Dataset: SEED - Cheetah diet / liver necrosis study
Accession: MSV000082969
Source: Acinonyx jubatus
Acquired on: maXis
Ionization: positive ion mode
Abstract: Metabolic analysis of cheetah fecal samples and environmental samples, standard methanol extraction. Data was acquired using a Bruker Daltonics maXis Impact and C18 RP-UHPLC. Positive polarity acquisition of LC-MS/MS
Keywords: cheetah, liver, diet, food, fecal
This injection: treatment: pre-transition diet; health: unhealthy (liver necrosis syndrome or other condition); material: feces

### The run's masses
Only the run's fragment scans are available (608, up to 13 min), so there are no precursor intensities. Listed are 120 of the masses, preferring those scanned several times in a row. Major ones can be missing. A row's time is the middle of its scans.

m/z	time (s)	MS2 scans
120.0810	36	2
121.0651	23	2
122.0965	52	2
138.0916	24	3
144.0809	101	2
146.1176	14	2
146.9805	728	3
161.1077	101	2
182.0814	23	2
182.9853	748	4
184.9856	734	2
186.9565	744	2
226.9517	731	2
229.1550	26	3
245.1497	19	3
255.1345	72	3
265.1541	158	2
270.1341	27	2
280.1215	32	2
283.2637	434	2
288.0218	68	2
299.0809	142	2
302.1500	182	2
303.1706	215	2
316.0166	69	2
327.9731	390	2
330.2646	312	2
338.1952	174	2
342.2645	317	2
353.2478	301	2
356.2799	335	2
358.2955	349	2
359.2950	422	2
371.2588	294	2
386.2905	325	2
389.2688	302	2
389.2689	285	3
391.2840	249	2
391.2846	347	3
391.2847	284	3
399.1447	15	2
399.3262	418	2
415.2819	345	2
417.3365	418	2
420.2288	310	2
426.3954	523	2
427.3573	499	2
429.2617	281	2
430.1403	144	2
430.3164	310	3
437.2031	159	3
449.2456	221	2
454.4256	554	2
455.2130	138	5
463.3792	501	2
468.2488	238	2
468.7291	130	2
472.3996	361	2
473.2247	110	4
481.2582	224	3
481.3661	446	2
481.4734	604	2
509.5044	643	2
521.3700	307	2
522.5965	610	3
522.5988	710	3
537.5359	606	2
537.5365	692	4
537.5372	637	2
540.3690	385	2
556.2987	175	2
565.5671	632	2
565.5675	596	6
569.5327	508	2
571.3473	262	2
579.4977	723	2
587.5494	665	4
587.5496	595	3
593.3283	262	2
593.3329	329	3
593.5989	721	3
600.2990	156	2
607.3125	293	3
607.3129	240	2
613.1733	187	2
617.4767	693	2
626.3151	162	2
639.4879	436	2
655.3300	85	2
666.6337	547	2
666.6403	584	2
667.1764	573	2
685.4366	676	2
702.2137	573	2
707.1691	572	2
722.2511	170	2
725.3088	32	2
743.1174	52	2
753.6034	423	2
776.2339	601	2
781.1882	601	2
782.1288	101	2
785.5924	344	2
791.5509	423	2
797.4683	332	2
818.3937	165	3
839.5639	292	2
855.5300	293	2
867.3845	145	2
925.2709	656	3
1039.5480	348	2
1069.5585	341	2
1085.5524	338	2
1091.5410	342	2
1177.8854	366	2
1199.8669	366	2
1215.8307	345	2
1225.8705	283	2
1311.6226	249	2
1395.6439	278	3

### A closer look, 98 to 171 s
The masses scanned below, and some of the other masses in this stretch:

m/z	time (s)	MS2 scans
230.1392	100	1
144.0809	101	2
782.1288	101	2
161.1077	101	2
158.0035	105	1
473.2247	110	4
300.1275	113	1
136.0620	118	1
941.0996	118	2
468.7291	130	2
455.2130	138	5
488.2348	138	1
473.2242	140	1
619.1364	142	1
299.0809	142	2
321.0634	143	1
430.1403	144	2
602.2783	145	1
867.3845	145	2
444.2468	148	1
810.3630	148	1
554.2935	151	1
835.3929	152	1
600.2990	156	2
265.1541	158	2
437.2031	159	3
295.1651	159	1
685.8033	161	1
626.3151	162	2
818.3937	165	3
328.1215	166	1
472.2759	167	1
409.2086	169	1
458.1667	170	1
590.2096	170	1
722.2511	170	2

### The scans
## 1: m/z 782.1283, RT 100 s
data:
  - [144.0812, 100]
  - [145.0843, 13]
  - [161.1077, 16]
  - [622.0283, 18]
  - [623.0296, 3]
Low-mass fragments fit 161.1077 C10H13N2+, 144.0812 C10H10N+.

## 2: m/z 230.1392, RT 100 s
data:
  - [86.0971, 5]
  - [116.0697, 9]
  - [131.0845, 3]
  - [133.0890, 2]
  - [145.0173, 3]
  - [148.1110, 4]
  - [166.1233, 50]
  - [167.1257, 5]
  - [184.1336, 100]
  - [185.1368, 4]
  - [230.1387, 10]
C11H20NO4+; most likely C11H19NO4 as [M+H]+. No structure assigned. (p = 0.98). Class: Carboxylic acids and derivatives.
Fragment ions: 230.1387: C11H20NO4+ (precursor) | 184.1336: C10H18NO2+ (CH2O2 lost) | 166.1233: C10H16NO+ (CH2O2 + H2O lost) | 86.0971: C5H12N+

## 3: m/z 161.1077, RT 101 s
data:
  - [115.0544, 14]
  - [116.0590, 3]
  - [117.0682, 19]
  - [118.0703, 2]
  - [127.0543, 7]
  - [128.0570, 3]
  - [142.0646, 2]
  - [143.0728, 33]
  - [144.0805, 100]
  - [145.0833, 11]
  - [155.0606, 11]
[M+H]+ of C10H12N2, probably Tryptamine, NCCc1c[nH]c2ccccc12. (p = 0.83). Class: Indoles and derivatives.
Possible structures for C10H12N2 [M+H]+ (probability): Tryptamine, NCCc1c[nH]c2ccccc12, p=0.83 | not listed, p=0.17
Fragment ions: 144.0805: C10H10N+ (NH3 lost) | 143.0728: C10H9N+• | 115.0544: C9H7+ (CH6N2 lost)

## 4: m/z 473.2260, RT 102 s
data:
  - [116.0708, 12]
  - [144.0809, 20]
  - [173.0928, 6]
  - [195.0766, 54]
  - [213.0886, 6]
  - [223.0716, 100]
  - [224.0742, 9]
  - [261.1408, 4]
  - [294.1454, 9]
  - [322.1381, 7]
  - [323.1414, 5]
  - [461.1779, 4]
Low-mass fragments fit 173.0928 C7H13N2O3+, 144.0809 C10H10N+, 116.0708 C5H10NO2+.

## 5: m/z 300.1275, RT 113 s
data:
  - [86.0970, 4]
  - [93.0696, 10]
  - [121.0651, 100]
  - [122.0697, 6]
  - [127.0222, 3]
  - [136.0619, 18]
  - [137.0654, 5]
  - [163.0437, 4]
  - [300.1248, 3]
Low-mass fragments fit 136.0619 C5H6N5+, 121.0651 C8H9O+, 93.0696 C7H9+. Possible markers: 136.0619 (protonated adenine).

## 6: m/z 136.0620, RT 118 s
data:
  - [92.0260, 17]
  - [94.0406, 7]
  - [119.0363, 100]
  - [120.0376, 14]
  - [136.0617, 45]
Best ion formula, uncertain: C5H6N5+. (p = 0.90). Class: Imidazopyrimidines. This scan alone may not settle the call.
Fragment ions: 136.0617: C5H6N5+ (precursor) | 119.0363: C5H3N4+ (NH3 lost) | 94.0406: C4H4N3+ (CH2N2 lost)

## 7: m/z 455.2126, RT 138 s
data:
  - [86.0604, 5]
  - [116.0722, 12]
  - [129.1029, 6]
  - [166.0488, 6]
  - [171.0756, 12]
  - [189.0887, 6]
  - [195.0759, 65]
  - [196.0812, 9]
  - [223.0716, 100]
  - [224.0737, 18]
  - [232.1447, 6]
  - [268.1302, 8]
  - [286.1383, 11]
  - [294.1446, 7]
Low-mass fragments fit 129.1029 C6H13N2O+, 86.0604 C4H8NO+.

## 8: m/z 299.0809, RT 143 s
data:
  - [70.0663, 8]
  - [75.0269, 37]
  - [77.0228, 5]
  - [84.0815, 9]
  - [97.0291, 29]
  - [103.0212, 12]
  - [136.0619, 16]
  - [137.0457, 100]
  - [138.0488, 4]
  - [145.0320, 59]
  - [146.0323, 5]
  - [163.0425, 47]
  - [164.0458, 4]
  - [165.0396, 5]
C11H14N4O4S, [M+H]+: 5'-Methylthioinosine or an isomer (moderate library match). CSCC1OC(n2cnc3c(=O)nc[nH]c32)C(O)C1O. Class: Nucleosides, nucleotides, and analogues / 5-deoxyribonucleosides.
Fragment ions: 163.0425: C6H11O3S+ | 145.0320: C6H9O2S+ | 137.0457: C5H5N4O+ | 103.0212: C4H7OS+ | 97.0291: C5H5O2+ | 75.0269: C3H7S+

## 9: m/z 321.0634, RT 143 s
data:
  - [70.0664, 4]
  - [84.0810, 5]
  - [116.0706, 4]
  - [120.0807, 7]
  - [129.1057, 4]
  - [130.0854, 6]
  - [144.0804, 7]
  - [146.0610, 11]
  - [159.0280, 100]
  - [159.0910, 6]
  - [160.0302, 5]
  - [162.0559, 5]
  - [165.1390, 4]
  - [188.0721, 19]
Elutes with scan 8, and together they fit one molecule, C11H14N4O4S, as [M+H]+ there and [M+Na]+ here. [M+Na]+ of C11H14N4O4S; a weak lead is 5'-Methylthioinosine, CSCC1OC(n2cnc3c(=O)[nH]cnc32)C(O)C1O or something close to it. (p = 0.67).
Possible structures for C11H14N4O4S [M+Na]+ (probability): 5'-Methylthioinosine, CSCC1OC(n2cnc3c(=O)[nH]cnc32)C(O)C1O, p=0.21 | not listed, p=0.79
Fragment ions: 162.0559: C9H8NO2+ | 159.0910: C10H11N2+ | 159.0280: C5H4N4NaO+ | 146.0610: C9H8NO+ | 144.0804: C10H10N+ | 120.0807: C8H10N+ | 84.0810: C5H10N+

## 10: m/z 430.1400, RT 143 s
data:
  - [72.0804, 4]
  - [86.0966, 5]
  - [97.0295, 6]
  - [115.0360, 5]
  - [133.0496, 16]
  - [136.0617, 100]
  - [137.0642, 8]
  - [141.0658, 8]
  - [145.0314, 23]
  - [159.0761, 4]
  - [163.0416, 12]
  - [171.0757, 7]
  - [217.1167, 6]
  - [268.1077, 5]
Best ion formula, uncertain: C16H24N5O7S+. This scan alone may not settle the call. (p = 0.63).
Possible structures for C16H23N5O7S [M+H]+ (probability): CSCC1OC(n2cnc3c(NC4OC(CO)C(O)C4O)ncnc32)C(O)C1O (in silico), p=0.11 | not listed, p=0.89
Fragment ions: 159.0761: C6H11N2O3+ | 145.0314: C6H9O2S+ | 141.0658: C6H9N2O2+ | 136.0617: C5H6N5+ | 133.0496: C5H9O4+ | 97.0295: C5H5O2+ | 86.0966: C5H12N+ | 72.0804: C4H10N+

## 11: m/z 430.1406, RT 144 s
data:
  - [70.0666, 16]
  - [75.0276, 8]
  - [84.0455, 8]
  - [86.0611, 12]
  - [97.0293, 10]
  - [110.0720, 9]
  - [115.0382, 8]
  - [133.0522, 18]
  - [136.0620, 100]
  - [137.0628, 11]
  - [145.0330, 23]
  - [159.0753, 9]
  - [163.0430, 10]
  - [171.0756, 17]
Low-mass fragments fit 136.0620 C5H6N5+. Possible markers: 136.0620 (protonated adenine).

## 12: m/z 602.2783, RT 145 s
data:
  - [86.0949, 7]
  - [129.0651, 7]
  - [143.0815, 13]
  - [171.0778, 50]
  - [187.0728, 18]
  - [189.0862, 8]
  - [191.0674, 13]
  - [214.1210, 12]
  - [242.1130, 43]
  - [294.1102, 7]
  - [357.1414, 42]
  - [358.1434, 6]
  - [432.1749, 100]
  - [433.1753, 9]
C24H40N7O11+; most likely C24H39N7O11 as [M+H]+. No structure assigned. (p = 0.96).
Fragment ions: 357.1414: C14H21N4O7+ | 294.1102: C14H12N7O+ | 187.0728: C8H7N6+ | 143.0815: C6H11N2O2+

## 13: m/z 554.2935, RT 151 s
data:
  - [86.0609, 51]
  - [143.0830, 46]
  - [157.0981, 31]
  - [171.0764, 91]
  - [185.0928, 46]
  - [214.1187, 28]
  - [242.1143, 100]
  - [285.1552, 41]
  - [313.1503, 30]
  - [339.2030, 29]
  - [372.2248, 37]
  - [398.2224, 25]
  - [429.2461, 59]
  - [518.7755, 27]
Low-mass fragments fit 171.0764 C7H11N2O3+.

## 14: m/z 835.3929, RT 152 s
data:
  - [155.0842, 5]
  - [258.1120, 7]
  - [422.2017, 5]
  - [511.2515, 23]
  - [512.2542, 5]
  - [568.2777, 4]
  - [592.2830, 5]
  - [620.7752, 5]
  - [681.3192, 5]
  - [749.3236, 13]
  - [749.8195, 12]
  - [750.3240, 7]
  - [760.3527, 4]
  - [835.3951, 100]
No annotation.

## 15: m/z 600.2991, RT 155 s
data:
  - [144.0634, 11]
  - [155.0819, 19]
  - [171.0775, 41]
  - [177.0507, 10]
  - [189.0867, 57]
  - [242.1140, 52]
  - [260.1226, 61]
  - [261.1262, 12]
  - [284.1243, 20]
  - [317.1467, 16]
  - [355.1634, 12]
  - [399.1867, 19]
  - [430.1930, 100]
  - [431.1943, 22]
C25H42N7O10+; most likely C25H41N7O10 as [M+H]+. No structure assigned. (p = 0.76).
Fragment ions: 430.1930: C17H28N5O8+ | 355.1634: C17H25NO7+• | 317.1467: C12H21N4O6+ | 284.1243: C12H18N3O5+ | 260.1226: C8H16N6O4+• | 242.1140: C10H16N3O4+ | 189.0867: C7H13N2O4+ | 177.0507: C5H9N2O5+ | 171.0775: C7H11N2O3+ | 155.0819: C7H11N2O2+

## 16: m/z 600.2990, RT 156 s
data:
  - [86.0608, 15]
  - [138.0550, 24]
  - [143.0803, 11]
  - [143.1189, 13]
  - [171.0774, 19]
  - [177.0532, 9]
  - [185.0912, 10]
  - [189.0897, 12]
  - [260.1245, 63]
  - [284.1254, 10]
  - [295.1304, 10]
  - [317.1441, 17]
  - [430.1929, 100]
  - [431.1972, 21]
C25H42N7O10+; most likely C25H41N7O10 as [M+H]+. No structure assigned. This scan alone may not settle the call. (p = 0.76).
Fragment ions: 430.1929: C17H28N5O8+ | 317.1441: C11H25O10+ | 260.1245: C10H18N3O5+ | 189.0897: C10H11N3O+• | 171.0774: C7H11N2O3+ | 143.1189: C7H15N2O+ | 138.0550: C7H8NO2+ | 86.0608: C4H8NO+

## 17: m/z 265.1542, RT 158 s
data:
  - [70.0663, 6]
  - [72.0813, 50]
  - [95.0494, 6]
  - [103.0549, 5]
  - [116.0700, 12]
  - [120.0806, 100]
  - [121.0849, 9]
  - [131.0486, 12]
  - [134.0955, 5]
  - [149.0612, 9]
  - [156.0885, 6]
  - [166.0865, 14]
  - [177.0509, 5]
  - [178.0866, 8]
C14H21N2O3+; most likely C14H20N2O3 as [M+H]+. No structure assigned. (p = 0.97). Class: Carboxylic acids and derivatives.
Possible structures for C14H20N2O3 [M+H]+ (probability): Valylphenylalanine, CC(C)C(N)C(=O)NC(Cc1ccccc1)C(=O)O, p=0.10 | not listed, p=0.90
Fragment ions: 178.0866: C10H12NO2+ (C4H9NO lost) | 166.0865: C9H12NO2+ (C5H9NO lost) | 131.0486: C9H7O+ | 120.0806: C8H10N+ | 116.0700: C5H10NO2+ | 103.0549: C8H7+ | 95.0494: C6H7O+ | 72.0813: C4H10N+

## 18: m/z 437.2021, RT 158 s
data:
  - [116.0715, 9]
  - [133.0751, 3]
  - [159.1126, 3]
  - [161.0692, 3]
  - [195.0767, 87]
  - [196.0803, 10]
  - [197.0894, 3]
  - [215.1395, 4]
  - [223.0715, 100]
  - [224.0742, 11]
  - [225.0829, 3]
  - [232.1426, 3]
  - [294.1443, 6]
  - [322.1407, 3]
Best ion formula, uncertain: C20H29N4O7+. (p = 0.58).
Fragment ions: 294.1443: C14H20N3O4+ | 223.0715: C10H11N2O4+ | 195.0767: C9H11N2O3+ | 116.0715: C5H10NO2+

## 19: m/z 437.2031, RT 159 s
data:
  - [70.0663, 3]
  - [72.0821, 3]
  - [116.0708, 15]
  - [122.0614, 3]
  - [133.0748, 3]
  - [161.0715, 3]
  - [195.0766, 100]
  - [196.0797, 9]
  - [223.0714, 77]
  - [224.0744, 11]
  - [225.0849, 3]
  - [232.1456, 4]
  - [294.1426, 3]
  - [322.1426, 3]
Best ion formula, uncertain: C20H29N4O7+. (p = 0.58).
Fragment ions: 232.1456: C13H18N3O+ | 223.0714: C10H11N2O4+ | 195.0766: C9H11N2O3+ | 116.0708: C5H10NO2+

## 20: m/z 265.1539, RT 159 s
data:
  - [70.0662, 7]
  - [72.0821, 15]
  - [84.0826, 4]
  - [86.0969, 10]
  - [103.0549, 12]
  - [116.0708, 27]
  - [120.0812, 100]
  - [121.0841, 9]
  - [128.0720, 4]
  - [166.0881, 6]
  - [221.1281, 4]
[M+H]+ of C14H20N2O3; a weak lead is Phenylalanylvaline, CC(C)C(NC(=O)C(N)Cc1ccccc1)C(=O)O or something close to it. (p = 0.52). Class: Carboxylic acids and derivatives.
Fragment ions: 120.0812: C8H10N+ | 116.0708: C5H10NO2+ | 103.0549: C8H7+ | 86.0969: C5H12N+ | 70.0662: C4H8N+

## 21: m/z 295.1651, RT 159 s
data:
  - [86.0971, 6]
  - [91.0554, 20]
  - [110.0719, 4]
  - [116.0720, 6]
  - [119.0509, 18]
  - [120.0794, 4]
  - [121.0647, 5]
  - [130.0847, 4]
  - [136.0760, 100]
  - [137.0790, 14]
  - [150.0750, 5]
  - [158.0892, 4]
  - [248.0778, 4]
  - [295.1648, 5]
C15H23N2O4+; most likely C15H22N2O4 as [M+H]+. No structure assigned. (p = 0.92). Class: Carboxylic acids and derivatives. This scan alone may not settle the call.
Possible structures for C15H22N2O4 [M+H]+ (probability): H-Tyr-Ile-OH, CCC(C)C(NC(=O)C(N)Cc1ccc(O)cc1)C(=O)O, p=0.21 | H-Tyr-Leu-OH, CC(C)CC(NC(=O)C(N)Cc1ccc(O)cc1)C(=O)O, p=0.11 | not listed, p=0.68
Fragment ions: 295.1648: C15H23N2O4+ (precursor) | 136.0760: C8H10NO+ | 121.0647: C8H9O+ | 86.0971: C5H12N+

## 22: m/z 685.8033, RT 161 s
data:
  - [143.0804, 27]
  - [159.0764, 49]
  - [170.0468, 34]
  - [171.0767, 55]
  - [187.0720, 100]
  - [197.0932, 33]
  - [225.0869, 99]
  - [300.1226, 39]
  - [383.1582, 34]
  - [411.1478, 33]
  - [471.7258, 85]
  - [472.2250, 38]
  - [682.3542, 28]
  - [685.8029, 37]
Low-mass fragments fit 171.0767 C7H11N2O3+, 159.0764 C6H11N2O3+.

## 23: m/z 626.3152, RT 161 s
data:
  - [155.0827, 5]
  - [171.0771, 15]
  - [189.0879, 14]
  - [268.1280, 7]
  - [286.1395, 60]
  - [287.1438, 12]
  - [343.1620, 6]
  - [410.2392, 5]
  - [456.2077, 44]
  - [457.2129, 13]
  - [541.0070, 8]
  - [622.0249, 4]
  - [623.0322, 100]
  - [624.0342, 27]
Best ion formula, uncertain: C27H44N7O10+.

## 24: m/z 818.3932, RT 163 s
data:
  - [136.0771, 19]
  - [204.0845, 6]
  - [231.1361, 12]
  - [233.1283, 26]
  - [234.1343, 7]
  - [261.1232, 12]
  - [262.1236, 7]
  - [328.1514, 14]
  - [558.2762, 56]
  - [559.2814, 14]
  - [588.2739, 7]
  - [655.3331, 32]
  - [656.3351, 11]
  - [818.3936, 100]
Best ion formula, uncertain: C38H56N7O13+. (p = 0.64).
Fragment ions: 818.3936: C38H56N7O13+ (precursor) | 558.2762: C24H40N5O10+ | 262.1236: C18H16NO+ | 261.1232: C14H17N2O3+ | 233.1283: C13H17N2O2+ | 231.1361: C11H15N6+

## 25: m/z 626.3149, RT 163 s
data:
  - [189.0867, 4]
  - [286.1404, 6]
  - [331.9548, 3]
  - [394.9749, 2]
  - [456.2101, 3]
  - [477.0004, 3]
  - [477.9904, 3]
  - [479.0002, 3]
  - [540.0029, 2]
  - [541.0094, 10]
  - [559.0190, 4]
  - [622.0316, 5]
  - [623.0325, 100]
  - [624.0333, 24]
Best ion formula, uncertain: C27H44N7O10+. This spectrum alone may not be enough to confirm it. Some main peaks are unassigned, so the spectrum may be mixed.

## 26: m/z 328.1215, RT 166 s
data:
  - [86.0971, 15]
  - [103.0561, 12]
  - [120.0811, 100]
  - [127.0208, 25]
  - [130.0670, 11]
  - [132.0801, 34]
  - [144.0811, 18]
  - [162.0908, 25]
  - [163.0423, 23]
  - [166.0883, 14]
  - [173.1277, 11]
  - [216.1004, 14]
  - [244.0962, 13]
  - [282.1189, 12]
Best ion formula, uncertain: C15H22NO5S+. (p = 0.57).
Fragment ions: 163.0423: C6H11O3S+ | 162.0908: C10H12NO+ | 144.0811: C10H10N+ | 132.0801: C9H10N+ | 127.0208: C6H7OS+ | 120.0811: C8H10N+ | 86.0971: C5H12N+

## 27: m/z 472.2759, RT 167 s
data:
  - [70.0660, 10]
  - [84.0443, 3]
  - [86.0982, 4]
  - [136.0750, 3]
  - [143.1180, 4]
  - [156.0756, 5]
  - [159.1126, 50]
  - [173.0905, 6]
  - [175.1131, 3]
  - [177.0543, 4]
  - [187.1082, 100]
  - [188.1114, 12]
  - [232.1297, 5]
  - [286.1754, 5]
Best ion formula, uncertain: C21H38N5O7+. (p = 0.53).
Fragment ions: 232.1297: C9H18N3O4+ | 187.1082: C8H15N2O3+ | 177.0543: C10H9O3+ | 159.1126: C7H15N2O2+ | 143.1180: C7H15N2O+ | 70.0660: C4H8N+

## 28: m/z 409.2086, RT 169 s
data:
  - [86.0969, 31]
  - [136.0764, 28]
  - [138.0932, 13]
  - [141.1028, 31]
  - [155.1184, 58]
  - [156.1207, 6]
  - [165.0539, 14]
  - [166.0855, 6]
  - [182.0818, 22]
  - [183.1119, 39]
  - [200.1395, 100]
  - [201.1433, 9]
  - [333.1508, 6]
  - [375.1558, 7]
[M+H]+ of C19H28N4O6; a weak lead is Asn-Leu-Tyr, CC(C)CC(NC(=O)C(N)CC(N)=O)C(=O)NC(Cc1ccc(O)cc1)C(=O)O or something close to it. (p = 0.52). Class: Polypeptides.
Possible structures for C19H28N4O6 [M+H]+ (probability): Asn-Leu-Tyr, CC(C)CC(NC(=O)C(N)CC(N)=O)C(=O)NC(Cc1ccc(O)cc1)C(=O)O, p=0.42 | Asn-Ile-Tyr, CCC(C)C(NC(=O)C(N)CC(N)=O)C(=O)NC(Cc1ccc(O)cc1)C(=O)O, p=0.10 | not listed, p=0.48
Fragment ions: 200.1395: C9H18N3O2+ | 182.0818: C9H12NO3+ | 165.0539: C7H7N3O2+• | 155.1184: C8H15N2O+ | 141.1028: C7H13N2O+ | 136.0764: C8H10NO+ | 86.0969: C5H12N+

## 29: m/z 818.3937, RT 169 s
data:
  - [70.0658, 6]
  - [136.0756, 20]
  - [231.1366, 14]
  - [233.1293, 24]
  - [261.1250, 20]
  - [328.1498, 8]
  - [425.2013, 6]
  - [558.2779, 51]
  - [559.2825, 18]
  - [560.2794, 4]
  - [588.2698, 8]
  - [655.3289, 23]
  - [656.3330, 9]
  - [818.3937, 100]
Best ion formula, uncertain: C38H56N7O13+. (p = 0.64).
Fragment ions: 818.3937: C38H56N7O13+ (precursor) | 655.3289: C29H47N6O11+ | 588.2698: C30H40N2O10+• | 558.2779: C24H40N5O10+ | 233.1293: C13H17N2O2+ | 231.1366: C11H15N6+ | 136.0756: C8H10NO+ | 70.0658: C4H8N+

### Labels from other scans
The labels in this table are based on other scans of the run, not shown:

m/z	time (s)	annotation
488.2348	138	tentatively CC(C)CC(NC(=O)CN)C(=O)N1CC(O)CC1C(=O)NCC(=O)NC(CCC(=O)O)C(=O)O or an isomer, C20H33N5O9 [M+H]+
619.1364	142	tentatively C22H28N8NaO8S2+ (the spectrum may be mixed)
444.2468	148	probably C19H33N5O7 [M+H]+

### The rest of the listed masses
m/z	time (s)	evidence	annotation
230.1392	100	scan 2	probably C11H19NO4 [M+H]+
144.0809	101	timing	probably [M+H-NH3]+ of the molecule that gives 161.1077 (likely Tryptamine)
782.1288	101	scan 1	unassigned
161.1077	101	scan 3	likely Tryptamine, C10H12N2 [M+H]+
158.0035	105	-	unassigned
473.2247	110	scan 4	unassigned
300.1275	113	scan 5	unassigned
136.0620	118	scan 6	tentatively C5H6N5+
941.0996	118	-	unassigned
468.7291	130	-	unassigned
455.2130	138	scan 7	unassigned
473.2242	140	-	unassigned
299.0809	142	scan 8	tentatively 5'-Methylthioinosine or an isomer, C11H14N4O4S [M+H]+
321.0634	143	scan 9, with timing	probably [M+Na]+ of the molecule that gives 299.0809 (tentatively 5'-Methylthioinosine or an isomer)
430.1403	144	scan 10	tentatively C16H24N5O7S+
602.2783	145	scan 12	probably C24H39N7O11 [M+H]+
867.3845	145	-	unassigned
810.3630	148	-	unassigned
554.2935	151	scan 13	unassigned
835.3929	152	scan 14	unassigned
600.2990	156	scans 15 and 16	probably C25H41N7O10 [M+H]+
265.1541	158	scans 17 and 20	tentatively Phenylalanylvaline or an isomer, C14H20N2O3 [M+H]+
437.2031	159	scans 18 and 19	tentatively C20H29N4O7+
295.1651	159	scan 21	probably C15H22N2O4 [M+H]+
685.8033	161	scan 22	unassigned
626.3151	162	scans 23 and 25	tentatively C27H44N7O10+
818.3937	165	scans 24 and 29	tentatively C38H56N7O13+
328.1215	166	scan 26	tentatively C15H22NO5S+
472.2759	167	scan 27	tentatively C21H38N5O7+
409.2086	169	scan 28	tentatively Asn-Leu-Tyr or an isomer, C19H28N4O6 [M+H]+
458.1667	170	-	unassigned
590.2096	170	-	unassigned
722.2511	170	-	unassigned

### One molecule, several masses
- At 101 s, 2 masses probably come from one molecule, likely Tryptamine (C10H12N2): 161.1077 [M+H]+ and 144.0809 [M+H-NH3]+.
- At 142 s, 2 masses probably come from one molecule, tentatively 5'-Methylthioinosine or an isomer (C11H14N4O4S): 299.0809 [M+H]+ and 321.0634 [M+Na]+.